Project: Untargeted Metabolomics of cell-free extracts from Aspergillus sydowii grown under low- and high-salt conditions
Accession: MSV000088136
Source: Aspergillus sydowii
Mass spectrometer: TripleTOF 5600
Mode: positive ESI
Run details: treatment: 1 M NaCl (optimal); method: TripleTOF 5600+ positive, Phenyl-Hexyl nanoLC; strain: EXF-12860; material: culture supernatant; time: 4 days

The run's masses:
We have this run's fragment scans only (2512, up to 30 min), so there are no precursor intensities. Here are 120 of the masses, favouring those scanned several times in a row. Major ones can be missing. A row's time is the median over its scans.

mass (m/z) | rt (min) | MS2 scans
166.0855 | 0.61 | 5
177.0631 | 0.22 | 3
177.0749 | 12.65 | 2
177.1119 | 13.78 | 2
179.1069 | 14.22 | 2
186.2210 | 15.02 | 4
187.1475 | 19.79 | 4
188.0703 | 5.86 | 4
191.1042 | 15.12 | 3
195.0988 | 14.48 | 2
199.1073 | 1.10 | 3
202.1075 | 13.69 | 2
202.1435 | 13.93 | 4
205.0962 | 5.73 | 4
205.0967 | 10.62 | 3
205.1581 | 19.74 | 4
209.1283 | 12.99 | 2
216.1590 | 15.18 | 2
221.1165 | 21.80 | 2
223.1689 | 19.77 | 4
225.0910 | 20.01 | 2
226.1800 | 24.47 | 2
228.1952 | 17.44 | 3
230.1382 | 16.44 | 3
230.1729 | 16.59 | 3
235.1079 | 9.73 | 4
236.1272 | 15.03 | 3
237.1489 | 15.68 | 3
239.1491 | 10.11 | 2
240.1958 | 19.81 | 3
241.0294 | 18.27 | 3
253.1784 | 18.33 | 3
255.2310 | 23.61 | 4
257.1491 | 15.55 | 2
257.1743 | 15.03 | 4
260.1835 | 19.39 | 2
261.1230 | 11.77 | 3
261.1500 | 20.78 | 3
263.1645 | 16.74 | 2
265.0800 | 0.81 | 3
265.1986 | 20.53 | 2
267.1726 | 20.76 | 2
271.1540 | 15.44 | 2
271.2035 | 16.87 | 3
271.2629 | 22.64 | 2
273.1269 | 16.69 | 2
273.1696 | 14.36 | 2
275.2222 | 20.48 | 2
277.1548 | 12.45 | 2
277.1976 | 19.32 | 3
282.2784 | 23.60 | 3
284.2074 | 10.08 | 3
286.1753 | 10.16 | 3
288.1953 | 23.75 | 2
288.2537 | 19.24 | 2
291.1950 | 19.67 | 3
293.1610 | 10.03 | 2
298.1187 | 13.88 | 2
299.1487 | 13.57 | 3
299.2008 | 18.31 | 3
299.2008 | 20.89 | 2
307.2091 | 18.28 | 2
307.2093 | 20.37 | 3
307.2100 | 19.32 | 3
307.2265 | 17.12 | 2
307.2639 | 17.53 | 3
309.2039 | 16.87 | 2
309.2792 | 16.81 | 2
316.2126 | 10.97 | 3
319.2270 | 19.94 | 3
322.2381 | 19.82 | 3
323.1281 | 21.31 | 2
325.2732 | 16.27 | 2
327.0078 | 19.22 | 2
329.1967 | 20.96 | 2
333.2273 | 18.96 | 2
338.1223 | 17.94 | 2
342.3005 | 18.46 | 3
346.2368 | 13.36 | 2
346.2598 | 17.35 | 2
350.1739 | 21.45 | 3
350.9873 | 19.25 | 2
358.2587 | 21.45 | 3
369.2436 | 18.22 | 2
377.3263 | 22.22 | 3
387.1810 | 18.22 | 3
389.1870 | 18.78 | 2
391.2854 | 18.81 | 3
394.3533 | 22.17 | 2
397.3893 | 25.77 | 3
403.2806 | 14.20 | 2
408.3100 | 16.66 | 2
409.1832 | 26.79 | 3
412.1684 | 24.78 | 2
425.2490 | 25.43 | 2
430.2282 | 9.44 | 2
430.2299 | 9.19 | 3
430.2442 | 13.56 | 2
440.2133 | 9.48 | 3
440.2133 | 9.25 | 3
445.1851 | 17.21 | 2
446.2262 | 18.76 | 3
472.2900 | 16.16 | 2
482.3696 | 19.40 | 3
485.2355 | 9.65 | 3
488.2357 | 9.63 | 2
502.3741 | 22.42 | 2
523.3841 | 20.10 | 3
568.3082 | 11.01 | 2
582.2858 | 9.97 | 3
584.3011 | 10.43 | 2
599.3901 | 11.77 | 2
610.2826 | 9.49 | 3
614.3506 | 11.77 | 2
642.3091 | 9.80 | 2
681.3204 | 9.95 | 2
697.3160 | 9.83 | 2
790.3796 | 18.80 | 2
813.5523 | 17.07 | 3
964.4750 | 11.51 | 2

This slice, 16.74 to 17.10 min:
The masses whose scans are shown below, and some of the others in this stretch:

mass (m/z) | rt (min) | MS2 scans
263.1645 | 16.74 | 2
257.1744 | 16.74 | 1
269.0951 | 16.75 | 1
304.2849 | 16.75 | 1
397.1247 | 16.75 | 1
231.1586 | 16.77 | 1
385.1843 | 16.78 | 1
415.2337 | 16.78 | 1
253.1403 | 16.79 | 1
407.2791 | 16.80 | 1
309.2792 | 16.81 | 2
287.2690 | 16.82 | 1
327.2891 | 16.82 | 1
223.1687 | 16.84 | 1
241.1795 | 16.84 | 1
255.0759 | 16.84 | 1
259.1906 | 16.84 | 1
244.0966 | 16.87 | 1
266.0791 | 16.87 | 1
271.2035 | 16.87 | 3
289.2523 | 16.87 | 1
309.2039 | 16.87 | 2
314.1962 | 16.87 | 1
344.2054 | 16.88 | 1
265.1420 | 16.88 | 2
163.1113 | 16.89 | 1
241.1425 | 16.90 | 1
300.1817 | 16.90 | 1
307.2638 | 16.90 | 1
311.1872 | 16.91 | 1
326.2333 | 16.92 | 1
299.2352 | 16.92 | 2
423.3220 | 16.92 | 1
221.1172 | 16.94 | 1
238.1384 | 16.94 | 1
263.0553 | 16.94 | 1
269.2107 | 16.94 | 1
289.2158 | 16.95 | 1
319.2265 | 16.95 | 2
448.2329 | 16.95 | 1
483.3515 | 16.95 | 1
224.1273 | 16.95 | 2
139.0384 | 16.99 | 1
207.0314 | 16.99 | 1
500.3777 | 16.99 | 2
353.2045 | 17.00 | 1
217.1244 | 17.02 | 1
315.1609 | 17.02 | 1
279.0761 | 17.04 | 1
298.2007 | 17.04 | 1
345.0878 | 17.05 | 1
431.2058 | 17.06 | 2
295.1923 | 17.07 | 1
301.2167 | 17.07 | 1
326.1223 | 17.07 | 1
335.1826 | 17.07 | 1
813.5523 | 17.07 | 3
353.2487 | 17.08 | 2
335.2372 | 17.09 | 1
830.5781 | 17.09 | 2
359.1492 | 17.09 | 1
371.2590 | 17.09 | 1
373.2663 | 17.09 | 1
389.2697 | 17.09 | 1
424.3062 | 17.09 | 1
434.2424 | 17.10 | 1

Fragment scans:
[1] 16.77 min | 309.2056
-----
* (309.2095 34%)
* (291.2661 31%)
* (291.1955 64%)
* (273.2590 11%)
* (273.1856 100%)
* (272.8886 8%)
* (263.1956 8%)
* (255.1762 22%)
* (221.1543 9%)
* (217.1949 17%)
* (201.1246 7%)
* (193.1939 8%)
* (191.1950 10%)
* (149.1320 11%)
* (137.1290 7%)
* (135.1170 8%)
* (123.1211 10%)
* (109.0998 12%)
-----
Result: Ion C18H29O4+, likely [M+H]+ of C18H28O4; structure open. Estimated probability 0.81.
Fragment ions:
109.0998 C8H13+
135.1170 C10H15+
149.1320 C11H17+
193.1939 C14H25+
217.1949 C16H25+ (loss of C2H4O4)
221.1543 C14H21O2+ (loss of C4H8O2)
255.1762 C18H23O+ (loss of 3 H2O)
273.1856 C18H25O2+ (loss of 2 H2O)
291.1955 C18H27O3+ (loss of H2O)
309.2095 precursor

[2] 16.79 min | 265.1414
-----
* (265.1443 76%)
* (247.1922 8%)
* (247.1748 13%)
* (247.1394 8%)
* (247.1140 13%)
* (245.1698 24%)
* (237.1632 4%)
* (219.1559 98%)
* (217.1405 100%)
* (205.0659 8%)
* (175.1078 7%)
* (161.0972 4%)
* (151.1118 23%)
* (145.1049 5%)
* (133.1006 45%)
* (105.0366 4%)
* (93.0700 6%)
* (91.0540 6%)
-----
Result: Best ion formula, uncertain: C15H21O4+. A better scan would help confirm this. Some main peaks are unassigned, so the spectrum may be mixed.

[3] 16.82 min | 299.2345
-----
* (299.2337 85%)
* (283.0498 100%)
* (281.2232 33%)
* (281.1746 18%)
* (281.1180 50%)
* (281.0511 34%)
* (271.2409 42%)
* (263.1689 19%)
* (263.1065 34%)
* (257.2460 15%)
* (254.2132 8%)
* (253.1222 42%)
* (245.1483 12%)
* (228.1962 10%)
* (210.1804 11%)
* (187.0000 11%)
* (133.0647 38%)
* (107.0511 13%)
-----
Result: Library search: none. No confident formula. Precursor loses H2O to 281.2232, CO to 271.2409.

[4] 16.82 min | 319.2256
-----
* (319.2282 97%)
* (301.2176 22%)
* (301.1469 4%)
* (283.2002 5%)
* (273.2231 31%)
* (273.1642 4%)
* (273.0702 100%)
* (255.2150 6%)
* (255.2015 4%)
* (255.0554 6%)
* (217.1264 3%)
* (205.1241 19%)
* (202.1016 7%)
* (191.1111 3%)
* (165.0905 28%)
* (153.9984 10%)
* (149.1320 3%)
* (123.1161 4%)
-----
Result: Best ion formula, uncertain: C20H31O3+.

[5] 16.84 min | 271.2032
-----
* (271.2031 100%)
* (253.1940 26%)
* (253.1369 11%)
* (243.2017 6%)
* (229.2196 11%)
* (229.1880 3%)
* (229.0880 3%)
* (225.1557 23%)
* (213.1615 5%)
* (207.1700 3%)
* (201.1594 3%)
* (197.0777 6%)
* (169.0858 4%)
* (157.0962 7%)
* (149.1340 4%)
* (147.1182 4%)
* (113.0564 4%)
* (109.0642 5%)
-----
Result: Best ion formula, uncertain: C19H27O+. A better scan would help confirm this.

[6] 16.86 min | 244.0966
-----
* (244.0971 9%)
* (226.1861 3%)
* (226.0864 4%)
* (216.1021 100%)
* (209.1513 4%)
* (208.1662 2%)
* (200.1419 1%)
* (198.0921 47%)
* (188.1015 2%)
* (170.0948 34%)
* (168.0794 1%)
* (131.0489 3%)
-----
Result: Tentatively 2-(2-formylpyrrol-1-yl)-3-phenylpropanoic acid, O=Cc1cccn1C(Cc1ccccc1)C(=O)O (C14H13NO3, [M+H]+). Estimated probability 0.66.
Fragment ions:
198.0921 C13H12NO+ (loss of CH2O2)
216.1021 C13H14NO2+ (loss of CO)
226.0864 C14H12NO2+ (loss of H2O)
244.0971 precursor
Candidates for C14H13NO3 [M+H]+, with the chance of each:
2-(2-formylpyrrol-1-yl)-3-phenylpropanoic acid, O=Cc1cccn1C(Cc1ccccc1)C(=O)O: 0.66
O=C(O)C1=CCC2C(Cc3ccccc3)C(=O)N12: 0.04
other: 0.30

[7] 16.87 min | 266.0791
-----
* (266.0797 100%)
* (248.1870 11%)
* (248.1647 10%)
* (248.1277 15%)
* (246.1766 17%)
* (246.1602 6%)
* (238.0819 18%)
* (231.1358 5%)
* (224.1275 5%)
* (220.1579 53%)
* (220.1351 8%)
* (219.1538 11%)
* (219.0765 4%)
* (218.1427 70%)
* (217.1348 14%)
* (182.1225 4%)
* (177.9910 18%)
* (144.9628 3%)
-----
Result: Comes out with scan 6, and together they fit one molecule, C14H13NO3, as [M+H]+ there and [M+Na]+ here. The ion is then C14H13NNaO3+.

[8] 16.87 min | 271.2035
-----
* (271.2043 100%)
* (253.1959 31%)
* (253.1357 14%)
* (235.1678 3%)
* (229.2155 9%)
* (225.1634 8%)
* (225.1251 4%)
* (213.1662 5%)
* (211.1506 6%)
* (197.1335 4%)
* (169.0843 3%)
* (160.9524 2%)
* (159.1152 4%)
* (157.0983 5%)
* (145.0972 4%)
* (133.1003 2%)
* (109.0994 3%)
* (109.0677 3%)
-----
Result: Best ion formula, uncertain: C19H27O+. Estimated probability 0.57.
Fragment ions:
133.1003 C10H13+
197.1335 C15H17+ (loss of C4H10O)
211.1506 C16H19+ (loss of C3H8O)
213.1662 C16H21+ (loss of C3H6O)
225.1634 C17H21+ (loss of C2H6O)
253.1959 C19H25+ (loss of H2O)
271.2043 precursor

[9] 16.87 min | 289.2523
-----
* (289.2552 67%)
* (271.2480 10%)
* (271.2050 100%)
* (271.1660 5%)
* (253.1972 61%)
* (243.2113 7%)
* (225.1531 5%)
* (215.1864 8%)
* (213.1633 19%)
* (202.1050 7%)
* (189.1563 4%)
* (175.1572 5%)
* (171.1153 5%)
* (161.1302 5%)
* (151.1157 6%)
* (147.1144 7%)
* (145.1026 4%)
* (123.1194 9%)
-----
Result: Best ion formula, uncertain: C20H33O+. A better scan would help confirm this. Some main peaks are unassigned, so the spectrum may be mixed.

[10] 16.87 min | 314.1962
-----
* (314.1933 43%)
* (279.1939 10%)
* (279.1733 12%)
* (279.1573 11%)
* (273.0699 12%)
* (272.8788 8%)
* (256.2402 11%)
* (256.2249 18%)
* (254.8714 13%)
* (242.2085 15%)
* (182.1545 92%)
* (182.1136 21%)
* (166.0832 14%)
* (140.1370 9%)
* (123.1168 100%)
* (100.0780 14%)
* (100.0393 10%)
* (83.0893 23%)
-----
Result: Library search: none. Tentative formulas, best first: C16H28NO5+ 0.14. Precursor loses H2O + NH3 to 279.1573, C5H8O4 to 182.1545.

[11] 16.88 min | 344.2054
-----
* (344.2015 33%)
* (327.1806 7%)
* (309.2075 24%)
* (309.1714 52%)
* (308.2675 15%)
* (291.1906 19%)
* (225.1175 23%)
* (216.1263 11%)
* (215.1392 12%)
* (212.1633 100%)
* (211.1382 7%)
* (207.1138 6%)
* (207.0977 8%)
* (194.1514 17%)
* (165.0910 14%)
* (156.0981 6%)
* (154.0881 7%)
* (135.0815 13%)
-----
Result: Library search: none. No confident formula. Precursor loses C5H8O4 to 212.1633. By mass alone: 154.0881 C8H12NO2+.

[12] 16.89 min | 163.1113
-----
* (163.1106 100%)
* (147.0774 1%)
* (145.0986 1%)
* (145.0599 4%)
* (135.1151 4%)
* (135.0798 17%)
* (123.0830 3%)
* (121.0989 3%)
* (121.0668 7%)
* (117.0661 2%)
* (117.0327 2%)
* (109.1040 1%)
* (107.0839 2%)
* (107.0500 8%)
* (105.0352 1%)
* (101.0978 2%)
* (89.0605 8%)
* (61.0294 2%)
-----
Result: Best ion formula, uncertain: C11H15O+. Possibly formed in the source.

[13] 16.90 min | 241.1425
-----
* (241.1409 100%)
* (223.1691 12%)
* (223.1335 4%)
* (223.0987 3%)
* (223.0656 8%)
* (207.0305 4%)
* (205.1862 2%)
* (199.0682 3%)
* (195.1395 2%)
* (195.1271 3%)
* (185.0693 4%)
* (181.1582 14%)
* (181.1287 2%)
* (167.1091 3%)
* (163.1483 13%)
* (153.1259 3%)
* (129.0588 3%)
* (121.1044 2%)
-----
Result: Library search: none. No confident formula. Precursor loses H2O to 223.1335.

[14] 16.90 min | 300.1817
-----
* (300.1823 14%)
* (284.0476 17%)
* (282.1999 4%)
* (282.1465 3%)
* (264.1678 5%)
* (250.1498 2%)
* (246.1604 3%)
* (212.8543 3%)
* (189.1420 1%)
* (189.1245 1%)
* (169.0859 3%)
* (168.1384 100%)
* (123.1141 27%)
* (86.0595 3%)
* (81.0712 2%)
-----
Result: Best ion formula, uncertain: C15H26NO5+. A better scan would help confirm this. Estimated probability 0.74.
Fragment ions:
168.1384 C10H18NO+
300.1823 precursor

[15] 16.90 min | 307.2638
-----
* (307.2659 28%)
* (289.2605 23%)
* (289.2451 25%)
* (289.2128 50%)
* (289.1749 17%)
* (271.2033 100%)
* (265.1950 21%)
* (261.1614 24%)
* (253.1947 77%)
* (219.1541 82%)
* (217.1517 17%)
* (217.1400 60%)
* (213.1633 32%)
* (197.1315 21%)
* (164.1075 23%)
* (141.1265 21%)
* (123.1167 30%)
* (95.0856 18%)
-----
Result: Ion formula C20H35O2+; adduct and structure open. A better scan would help confirm this. Some main peaks are unassigned, so the spectrum may be mixed.

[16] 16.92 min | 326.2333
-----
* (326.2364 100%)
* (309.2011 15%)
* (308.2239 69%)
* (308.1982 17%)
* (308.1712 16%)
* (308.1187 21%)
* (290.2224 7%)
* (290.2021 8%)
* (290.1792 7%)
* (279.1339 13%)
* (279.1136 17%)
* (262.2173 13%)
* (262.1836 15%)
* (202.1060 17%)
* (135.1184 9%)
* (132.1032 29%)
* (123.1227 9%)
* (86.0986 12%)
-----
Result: Ion formula C18H32NO4+; adduct and structure open. Estimated probability 0.91.
Fragment ions:
132.1032 C6H14NO2+
135.1184 C10H15+
202.1060 C9H16NO4+
262.2173 C17H28NO+ (loss of CH2O2 + H2O)
308.2239 C18H30NO3+ (loss of H2O)
326.2364 precursor
Candidates for C18H31NO4 [M+H]+, with the chance of each:
N-<9,10-dihydrojasmonoyl>-(S)-isoleucine, CCCCCC1C(=O)CCC1CC(=O)NC(C(=O)O)C(C)CC: 0.21
N-[[3-Hydroxy-2-(2-pentenyl)cyclopentyl]acetyl]isoleucine, CCC=CCC1C(O)CCC1CC(=O)NC(C(=O)O)C(C)CC: 0.09
other: 0.70

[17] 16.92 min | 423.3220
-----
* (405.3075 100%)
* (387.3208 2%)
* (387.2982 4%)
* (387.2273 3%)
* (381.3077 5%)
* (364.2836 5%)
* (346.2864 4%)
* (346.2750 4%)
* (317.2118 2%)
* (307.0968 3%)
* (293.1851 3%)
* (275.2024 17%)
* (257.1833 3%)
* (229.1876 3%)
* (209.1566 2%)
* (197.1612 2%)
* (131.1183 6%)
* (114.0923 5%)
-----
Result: Formula C24H42N2O4 ([M+H]+), rings plus double bonds: 5. No structure assigned.
Fragment ions:
114.0923 C6H12NO+
131.1183 C6H15N2O+
275.2024 C18H27O2+
364.2836 C22H38NO3+ (loss of C2H5NO)
381.3077 C22H41N2O3+ (loss of C2H2O)
405.3075 C24H41N2O3+ (loss of H2O)

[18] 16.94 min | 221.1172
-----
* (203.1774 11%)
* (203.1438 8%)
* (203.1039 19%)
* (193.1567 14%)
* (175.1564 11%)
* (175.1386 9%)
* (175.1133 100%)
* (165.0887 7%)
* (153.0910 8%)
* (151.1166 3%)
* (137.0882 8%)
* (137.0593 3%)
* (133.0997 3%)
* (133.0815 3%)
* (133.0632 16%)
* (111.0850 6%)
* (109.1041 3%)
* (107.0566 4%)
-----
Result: Ion C13H17O3+, likely [M+H]+ of C13H16O3; structure open. Estimated probability 0.82.
Fragment ions:
153.0910 C9H13O2+ (loss of C4H4O)
175.1133 C12H15O+ (loss of CH2O2)

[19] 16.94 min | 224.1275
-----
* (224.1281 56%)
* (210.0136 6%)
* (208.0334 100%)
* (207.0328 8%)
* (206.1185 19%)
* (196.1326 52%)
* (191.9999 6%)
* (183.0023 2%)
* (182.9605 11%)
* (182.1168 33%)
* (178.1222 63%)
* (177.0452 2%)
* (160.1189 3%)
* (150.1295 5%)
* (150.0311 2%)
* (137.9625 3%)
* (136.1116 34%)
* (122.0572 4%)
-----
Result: Ion formula C12H18NO3+; adduct and structure open. Estimated probability 0.96.
Fragment ions:
136.1116 C9H14N+ (loss of C3H4O3)
150.1295 C10H16N+ (loss of C2H2O3)
178.1222 C11H16NO+ (loss of CH2O2)
182.1168 C10H16NO2+ (loss of C2H2O)
196.1326 C11H18NO2+ (loss of CO)
206.1185 C12H16NO2+ (loss of H2O)
224.1281 precursor

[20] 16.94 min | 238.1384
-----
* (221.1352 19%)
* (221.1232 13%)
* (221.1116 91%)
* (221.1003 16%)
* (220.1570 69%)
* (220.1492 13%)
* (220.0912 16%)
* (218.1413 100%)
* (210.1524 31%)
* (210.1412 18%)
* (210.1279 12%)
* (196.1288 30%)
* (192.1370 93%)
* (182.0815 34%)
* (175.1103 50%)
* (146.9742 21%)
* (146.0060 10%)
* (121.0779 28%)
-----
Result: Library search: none. No confident formula. Precursor loses NH3 to 221.1116, C2H2O to 196.1288.

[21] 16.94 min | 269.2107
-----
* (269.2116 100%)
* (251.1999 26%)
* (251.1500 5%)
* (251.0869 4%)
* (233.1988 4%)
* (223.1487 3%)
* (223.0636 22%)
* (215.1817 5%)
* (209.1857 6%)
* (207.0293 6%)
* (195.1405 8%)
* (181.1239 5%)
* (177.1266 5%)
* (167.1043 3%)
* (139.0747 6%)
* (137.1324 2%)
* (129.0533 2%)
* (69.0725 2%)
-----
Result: Best ion formula, uncertain: C16H29O3+.

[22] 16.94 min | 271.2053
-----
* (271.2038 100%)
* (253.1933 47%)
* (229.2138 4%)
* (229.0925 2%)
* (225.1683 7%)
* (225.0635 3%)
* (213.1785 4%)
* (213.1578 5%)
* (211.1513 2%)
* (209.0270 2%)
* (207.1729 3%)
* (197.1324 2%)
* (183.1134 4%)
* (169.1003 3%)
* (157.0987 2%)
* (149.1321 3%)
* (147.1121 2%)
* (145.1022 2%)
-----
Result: Ion C19H27O+, likely [M+H]+ of C19H26O; structure open. Estimated probability 0.77.
Fragment ions:
149.1321 C11H17+
169.1003 C13H13+
207.1729 C14H23O+ (loss of C5H4)
253.1933 C19H25+ (loss of H2O)
271.2038 precursor

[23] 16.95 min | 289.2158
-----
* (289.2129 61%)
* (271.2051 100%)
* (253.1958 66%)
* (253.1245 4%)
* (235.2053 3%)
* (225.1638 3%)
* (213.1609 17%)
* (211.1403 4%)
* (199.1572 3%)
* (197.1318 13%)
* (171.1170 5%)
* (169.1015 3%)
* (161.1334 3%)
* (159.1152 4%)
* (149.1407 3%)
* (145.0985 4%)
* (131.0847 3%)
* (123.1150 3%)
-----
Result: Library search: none. Tentative formulas, best first: C19H29O2+ 0.97. Top candidate: [M+H]+ of C19H28O2. Under C19H29O2+: assigned ions: 271.2051 C19H27O+, 253.1958 C19H25+, 171.1170 C13H15+. Precursor loses H2O to 271.2051, 2 H2O to 253.1958.

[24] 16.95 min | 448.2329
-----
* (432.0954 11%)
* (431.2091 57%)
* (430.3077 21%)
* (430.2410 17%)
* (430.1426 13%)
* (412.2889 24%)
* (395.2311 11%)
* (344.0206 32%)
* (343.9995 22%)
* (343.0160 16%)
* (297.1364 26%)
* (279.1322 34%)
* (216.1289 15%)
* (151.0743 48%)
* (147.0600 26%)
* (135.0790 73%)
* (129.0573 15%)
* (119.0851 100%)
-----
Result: Ion formula C24H34NO7+; adduct and structure open. Estimated probability 0.93.
Fragment ions:
119.0851 C9H11+
135.0790 C9H11O+
151.0743 C9H11O2+
431.2091 C24H31O7+ (loss of NH3)

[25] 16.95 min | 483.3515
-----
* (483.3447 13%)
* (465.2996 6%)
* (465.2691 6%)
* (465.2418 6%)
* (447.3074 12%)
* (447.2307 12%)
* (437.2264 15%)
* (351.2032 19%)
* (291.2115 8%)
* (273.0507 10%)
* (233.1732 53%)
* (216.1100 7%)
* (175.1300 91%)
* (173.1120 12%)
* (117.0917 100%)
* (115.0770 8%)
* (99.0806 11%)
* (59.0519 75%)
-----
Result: Ion formula C24H51O9+; adduct and structure open. A better scan would help confirm this.

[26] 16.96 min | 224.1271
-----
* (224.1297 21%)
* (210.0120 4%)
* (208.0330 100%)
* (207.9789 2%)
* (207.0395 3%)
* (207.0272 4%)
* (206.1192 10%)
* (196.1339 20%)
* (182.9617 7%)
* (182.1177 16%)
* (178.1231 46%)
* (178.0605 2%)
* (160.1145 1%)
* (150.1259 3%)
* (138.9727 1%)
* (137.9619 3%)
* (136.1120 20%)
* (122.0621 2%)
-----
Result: Ion formula C12H18NO3+; adduct and structure open. Estimated probability 0.96.
Fragment ions:
136.1120 C9H14N+ (loss of C3H4O3)
178.1231 C11H16NO+ (loss of CH2O2)
182.1177 C10H16NO2+ (loss of C2H2O)
196.1339 C11H18NO2+ (loss of CO)
206.1192 C12H16NO2+ (loss of H2O)
224.1297 precursor

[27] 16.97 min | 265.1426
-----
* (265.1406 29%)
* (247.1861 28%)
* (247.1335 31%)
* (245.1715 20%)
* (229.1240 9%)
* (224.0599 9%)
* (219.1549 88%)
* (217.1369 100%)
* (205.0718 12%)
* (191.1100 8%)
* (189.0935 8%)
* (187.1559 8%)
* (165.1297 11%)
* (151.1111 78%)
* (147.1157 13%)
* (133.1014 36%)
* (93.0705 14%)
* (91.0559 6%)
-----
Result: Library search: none. No confident formula. Precursor loses H2O to 247.1335, C5H8O4 to 133.1014. By mass alone: 93.0705 C7H9+.

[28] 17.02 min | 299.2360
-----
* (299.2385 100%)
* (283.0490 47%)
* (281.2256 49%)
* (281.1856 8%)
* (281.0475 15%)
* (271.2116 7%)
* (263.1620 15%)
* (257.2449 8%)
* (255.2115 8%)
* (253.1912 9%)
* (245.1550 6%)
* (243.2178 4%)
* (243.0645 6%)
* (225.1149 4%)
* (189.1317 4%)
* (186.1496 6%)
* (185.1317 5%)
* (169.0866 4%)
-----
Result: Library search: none. No confident formula. Precursor loses H2O to 281.2256.

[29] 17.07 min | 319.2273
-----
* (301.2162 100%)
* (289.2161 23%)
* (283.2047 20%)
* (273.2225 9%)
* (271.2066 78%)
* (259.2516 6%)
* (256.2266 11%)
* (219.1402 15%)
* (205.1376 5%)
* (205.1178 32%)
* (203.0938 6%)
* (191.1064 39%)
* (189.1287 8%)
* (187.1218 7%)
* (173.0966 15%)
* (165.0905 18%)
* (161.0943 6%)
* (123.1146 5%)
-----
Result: Ion formula C20H31O3+; adduct and structure open. Estimated probability 0.99.
Fragment ions:
165.0905 C10H13O2+
173.0966 C12H13O+
189.1287 C13H17O+
191.1064 C12H15O2+
219.1402 C14H19O2+
271.2066 C19H27O+ (loss of CH4O2)
273.2225 C19H29O+ (loss of CH2O2)
283.2047 C20H27O+ (loss of 2 H2O)
289.2161 C19H29O2+ (loss of CH2O)
301.2162 C20H29O2+ (loss of H2O)

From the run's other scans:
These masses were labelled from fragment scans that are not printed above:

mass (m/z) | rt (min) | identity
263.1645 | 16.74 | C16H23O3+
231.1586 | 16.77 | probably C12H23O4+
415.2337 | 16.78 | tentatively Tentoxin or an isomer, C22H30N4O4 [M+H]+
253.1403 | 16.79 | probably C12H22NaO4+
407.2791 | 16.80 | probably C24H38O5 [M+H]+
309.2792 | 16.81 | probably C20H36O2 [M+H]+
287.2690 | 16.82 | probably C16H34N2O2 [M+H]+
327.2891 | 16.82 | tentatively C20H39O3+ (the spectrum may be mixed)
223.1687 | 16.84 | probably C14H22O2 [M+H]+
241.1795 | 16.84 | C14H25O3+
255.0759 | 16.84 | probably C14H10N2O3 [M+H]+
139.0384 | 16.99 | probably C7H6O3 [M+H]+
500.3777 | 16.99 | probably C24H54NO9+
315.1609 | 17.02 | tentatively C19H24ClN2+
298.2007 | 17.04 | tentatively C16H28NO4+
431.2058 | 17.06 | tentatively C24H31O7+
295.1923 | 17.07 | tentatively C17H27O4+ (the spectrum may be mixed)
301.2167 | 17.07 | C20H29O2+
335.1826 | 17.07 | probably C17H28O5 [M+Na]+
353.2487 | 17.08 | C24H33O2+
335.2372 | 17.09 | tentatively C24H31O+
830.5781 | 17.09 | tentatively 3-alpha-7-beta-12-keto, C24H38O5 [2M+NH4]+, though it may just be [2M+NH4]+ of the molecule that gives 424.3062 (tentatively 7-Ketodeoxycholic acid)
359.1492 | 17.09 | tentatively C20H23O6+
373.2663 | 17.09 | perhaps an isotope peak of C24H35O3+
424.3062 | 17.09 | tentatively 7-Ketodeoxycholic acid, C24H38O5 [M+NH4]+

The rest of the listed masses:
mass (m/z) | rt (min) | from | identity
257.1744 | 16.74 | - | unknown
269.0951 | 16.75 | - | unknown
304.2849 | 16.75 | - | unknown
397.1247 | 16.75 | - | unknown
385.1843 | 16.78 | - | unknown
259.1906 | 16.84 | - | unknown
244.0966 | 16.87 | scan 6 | tentatively 2-(2-formylpyrrol-1-yl)-3-phenylpropanoic acid, C14H13NO3 [M+H]+
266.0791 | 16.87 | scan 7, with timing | probably [M+Na]+ of the molecule that gives 244.0966 (C14H13NO3)
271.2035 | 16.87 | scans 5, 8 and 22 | probably C19H26O [M+H]+
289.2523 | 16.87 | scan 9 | tentatively C20H33O+ (the spectrum may be mixed)
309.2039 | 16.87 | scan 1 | probably C18H28O4 [M+H]+
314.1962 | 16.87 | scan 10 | unknown
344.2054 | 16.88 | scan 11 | unknown
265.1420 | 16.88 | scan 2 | tentatively C15H21O4+ (the spectrum may be mixed)
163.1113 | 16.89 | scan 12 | tentatively C11H15O+
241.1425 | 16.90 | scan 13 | unknown
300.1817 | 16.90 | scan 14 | tentatively C15H26NO5+
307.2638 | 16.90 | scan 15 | probably C20H35O2+ (the spectrum may be mixed)
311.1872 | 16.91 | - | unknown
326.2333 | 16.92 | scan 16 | C18H32NO4+
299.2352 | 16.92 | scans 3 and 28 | unknown
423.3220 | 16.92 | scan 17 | probably C24H42N2O4 [M+H]+
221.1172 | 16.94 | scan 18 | probably C13H16O3 [M+H]+
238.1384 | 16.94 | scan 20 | unknown
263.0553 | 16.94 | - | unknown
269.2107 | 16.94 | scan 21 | tentatively C16H29O3+
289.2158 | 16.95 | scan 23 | unknown
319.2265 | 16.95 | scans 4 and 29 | tentatively C20H31O3+
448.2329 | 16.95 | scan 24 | C24H34NO7+
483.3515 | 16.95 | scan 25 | probably C24H51O9+
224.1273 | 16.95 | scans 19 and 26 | C12H18NO3+
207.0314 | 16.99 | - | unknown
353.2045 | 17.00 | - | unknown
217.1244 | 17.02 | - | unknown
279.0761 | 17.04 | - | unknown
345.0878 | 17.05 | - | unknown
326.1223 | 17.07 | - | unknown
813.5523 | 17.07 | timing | probably [2M+H]+ of the molecule that gives 424.3062 (tentatively 7-Ketodeoxycholic acid)
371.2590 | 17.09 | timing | probably [M+H-2H2O]+ of the molecule that gives 424.3062 (tentatively 7-Ketodeoxycholic acid)
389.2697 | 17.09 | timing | probably [M+H-H2O]+ of the molecule that gives 424.3062 (tentatively 7-Ketodeoxycholic acid)
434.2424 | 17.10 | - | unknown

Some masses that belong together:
- At 16.87 min, 2 masses probably come from one molecule, tentatively 2-(2-formylpyrrol-1-yl)-3-phenylpropanoic acid (C14H13NO3): 244.0966 [M+H]+ and 266.0791 [M+Na]+.
- At 17.09 min, 4 masses probably come from one molecule, tentatively 7-Ketodeoxycholic acid (C24H38O5): 424.3062 [M+NH4]+, 389.2697 [M+H-H2O]+, 371.2590 [M+H-2H2O]+ and 813.5523 [2M+H]+.